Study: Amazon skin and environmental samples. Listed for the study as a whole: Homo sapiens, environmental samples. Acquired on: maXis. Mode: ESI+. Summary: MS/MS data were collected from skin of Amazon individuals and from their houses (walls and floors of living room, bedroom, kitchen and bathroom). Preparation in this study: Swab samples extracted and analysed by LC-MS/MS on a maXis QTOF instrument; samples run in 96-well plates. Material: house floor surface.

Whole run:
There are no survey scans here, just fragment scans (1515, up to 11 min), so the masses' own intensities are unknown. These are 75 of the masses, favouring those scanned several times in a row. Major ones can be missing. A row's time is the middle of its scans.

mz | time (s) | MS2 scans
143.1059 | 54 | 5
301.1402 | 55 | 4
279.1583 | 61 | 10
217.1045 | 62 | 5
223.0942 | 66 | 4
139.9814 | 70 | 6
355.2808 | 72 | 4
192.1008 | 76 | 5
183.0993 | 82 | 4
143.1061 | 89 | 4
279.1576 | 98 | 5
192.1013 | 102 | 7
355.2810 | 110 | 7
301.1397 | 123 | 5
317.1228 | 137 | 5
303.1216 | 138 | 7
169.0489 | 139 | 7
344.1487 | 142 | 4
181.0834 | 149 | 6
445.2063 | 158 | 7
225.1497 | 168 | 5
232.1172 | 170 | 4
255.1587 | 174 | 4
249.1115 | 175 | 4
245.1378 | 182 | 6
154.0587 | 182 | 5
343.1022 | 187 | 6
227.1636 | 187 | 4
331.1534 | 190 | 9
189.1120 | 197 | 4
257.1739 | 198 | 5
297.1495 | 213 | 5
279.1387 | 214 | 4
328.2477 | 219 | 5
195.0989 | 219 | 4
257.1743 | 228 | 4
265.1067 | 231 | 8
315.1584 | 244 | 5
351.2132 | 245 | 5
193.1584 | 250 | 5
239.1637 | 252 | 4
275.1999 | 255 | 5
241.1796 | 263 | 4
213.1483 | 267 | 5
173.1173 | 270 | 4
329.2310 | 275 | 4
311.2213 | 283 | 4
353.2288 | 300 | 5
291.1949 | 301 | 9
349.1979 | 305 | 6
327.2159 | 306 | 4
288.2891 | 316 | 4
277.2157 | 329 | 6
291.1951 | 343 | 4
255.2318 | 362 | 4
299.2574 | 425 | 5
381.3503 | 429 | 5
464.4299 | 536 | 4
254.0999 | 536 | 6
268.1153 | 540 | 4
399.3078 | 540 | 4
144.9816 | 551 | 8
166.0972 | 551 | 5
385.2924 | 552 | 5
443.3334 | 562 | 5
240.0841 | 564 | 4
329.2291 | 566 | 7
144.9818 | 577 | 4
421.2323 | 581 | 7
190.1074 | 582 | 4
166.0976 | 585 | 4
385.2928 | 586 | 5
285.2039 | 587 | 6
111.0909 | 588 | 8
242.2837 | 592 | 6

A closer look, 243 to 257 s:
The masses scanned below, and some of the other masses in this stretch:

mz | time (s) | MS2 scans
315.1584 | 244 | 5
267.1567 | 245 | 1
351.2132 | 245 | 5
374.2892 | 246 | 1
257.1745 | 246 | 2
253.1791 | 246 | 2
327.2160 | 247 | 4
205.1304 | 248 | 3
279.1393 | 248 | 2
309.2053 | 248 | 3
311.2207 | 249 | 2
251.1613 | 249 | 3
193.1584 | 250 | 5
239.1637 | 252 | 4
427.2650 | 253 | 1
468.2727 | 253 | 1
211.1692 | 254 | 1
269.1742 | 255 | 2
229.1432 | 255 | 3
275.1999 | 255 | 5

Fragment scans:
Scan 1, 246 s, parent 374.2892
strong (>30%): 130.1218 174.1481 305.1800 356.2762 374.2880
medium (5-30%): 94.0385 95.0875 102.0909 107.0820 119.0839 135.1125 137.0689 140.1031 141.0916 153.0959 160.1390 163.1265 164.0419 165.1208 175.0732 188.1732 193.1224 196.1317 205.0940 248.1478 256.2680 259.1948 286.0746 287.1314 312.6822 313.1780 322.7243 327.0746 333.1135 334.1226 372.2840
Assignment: Ion formula probably C20H40NO5+. This spectrum alone may not be enough to confirm it. Some main peaks are unassigned, so the spectrum may be mixed.

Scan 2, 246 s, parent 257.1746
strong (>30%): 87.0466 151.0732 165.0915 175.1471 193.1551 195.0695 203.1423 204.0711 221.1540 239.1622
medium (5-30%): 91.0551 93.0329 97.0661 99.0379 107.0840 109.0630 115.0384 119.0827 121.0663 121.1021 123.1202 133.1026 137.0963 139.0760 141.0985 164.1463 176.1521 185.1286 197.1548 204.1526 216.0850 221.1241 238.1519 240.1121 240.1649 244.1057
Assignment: Ion formula probably C14H25O4+.

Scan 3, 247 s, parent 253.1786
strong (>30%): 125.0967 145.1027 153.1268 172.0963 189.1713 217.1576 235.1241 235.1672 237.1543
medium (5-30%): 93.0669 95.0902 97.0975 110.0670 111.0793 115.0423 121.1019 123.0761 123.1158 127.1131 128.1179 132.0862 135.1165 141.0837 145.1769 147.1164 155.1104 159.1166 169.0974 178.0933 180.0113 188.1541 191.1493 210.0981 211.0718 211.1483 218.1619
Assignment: Mass differences fit H2O to 235.1672, 2 H2O to 217.1576. Fragments with one fitting formula: 147.1164 C11H15+, 135.1165 C10H15+, 128.1179 C6H14N3+, 125.0967 C8H13O+, 121.1019 C9H13+. Formula: undetermined. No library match.

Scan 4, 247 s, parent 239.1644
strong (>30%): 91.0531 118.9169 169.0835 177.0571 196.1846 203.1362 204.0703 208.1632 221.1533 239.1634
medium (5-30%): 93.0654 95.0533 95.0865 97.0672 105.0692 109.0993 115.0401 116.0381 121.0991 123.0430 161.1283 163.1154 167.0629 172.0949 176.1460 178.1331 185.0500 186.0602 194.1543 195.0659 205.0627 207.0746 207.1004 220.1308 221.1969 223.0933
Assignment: Ion formula probably C14H23O3+. Some main peaks are unassigned, so the spectrum may be mixed.

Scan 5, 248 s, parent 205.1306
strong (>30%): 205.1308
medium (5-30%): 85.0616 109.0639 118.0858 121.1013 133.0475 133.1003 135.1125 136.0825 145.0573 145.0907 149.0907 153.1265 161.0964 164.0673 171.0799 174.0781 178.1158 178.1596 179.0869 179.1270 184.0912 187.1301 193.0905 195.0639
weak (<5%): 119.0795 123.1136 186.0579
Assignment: Ion formula probably C10H18N2NaO+. This ion alone may not settle the call.

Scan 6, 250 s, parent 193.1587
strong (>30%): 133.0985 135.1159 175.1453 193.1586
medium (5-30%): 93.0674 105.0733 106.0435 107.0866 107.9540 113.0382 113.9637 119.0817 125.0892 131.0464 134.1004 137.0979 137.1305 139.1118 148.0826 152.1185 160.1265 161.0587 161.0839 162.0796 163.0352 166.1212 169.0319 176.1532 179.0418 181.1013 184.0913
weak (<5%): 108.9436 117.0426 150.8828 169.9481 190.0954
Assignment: Ion formula C13H21O+; adduct and structure open.

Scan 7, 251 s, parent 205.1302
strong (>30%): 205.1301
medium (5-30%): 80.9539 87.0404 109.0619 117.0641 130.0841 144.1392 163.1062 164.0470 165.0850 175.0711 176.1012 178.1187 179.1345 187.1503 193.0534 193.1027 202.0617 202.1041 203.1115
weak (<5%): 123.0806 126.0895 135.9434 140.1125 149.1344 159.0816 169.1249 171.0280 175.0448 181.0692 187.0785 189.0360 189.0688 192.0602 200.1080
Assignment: Ion formula probably C10H18N2NaO+. This ion alone may not settle the call.

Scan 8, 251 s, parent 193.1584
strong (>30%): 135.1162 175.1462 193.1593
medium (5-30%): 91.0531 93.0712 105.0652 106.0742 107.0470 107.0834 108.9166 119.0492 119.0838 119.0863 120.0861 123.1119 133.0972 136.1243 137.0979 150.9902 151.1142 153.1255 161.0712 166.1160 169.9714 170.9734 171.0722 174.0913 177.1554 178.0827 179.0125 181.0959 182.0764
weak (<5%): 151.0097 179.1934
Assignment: Ion formula C13H21O+; adduct and structure open.

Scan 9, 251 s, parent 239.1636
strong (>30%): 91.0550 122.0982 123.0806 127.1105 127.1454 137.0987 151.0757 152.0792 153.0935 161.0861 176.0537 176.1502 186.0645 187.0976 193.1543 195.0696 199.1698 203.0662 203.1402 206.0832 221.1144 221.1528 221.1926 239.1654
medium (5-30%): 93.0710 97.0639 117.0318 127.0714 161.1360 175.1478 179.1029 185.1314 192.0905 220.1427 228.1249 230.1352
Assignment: Ion formula probably C14H23O3+.

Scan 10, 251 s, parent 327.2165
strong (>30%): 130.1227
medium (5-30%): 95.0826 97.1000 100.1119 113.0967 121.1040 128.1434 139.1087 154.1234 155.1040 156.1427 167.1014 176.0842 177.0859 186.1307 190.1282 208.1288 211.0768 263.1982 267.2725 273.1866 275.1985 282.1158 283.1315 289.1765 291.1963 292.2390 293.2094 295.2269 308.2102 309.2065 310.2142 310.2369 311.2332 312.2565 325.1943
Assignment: Ion formula probably C18H31O5+. A better scan would help confirm this. Some main peaks are unassigned, so the spectrum may be mixed.

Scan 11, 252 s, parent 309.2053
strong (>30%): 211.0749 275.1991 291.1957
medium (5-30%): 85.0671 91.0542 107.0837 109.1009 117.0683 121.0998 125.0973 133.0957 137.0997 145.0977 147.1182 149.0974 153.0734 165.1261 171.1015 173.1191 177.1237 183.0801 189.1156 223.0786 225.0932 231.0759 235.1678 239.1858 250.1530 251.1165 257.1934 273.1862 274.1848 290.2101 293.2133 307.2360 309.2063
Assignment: Ion formula probably C18H29O4+. A better scan would help confirm this.

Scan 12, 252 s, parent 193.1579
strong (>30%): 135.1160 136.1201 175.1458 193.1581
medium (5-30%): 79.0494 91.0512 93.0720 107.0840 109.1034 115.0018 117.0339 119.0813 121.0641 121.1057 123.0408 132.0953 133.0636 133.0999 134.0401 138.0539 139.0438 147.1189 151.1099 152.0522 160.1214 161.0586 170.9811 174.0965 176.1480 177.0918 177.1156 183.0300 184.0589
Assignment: Ion formula probably C13H21O+. Some main peaks are unassigned, so the spectrum may be mixed.

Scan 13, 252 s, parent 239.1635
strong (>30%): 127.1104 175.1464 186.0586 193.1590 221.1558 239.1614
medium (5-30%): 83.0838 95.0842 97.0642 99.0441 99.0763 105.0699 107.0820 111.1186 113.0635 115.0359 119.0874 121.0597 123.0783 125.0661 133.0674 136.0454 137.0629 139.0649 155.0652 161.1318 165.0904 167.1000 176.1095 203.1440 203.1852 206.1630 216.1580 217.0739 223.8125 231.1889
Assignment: Mass differences fit CH2O2 + H2O to 175.1464. Fragments with one fitting formula: 161.1318 C12H17+, 105.0699 C8H9+. Formula: undetermined. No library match.

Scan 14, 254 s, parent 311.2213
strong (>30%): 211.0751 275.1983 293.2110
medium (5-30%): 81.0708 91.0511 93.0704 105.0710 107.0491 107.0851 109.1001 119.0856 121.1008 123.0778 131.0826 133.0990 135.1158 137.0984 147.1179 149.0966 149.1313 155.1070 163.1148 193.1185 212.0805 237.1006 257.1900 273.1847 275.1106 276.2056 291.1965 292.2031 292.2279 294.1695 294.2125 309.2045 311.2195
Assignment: Ion formula C18H31O4+; adduct and structure open.

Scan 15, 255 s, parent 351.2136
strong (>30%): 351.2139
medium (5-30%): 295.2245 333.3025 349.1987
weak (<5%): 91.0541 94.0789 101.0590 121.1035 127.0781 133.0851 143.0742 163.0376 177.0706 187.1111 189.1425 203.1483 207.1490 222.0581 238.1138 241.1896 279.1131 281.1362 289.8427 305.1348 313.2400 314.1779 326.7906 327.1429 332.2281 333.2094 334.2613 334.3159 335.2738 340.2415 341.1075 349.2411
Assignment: Ion formula probably C18H32NaO5+. This ion alone may not settle the call.

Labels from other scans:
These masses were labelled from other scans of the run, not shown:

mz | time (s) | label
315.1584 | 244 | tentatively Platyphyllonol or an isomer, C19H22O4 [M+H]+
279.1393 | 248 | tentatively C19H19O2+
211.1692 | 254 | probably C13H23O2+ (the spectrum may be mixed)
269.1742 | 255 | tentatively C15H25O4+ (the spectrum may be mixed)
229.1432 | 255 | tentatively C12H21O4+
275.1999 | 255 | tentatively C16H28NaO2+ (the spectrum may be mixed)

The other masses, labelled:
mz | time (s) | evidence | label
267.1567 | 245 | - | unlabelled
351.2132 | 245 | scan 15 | tentatively C18H32NaO5+
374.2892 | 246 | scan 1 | tentatively C20H40NO5+ (the spectrum may be mixed)
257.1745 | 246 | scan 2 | tentatively C14H25O4+
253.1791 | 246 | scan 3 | unlabelled
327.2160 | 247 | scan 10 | tentatively C18H31O5+ (the spectrum may be mixed)
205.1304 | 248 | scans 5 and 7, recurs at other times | tentatively C10H18N2NaO+ (perhaps background, or a peak's tail)
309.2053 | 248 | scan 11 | tentatively C18H29O4+
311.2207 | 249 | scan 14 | probably C18H31O4+
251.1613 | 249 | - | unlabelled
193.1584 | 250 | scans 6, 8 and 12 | probably C13H21O+
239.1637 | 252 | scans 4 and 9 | tentatively C14H23O3+ (the spectrum may be mixed)
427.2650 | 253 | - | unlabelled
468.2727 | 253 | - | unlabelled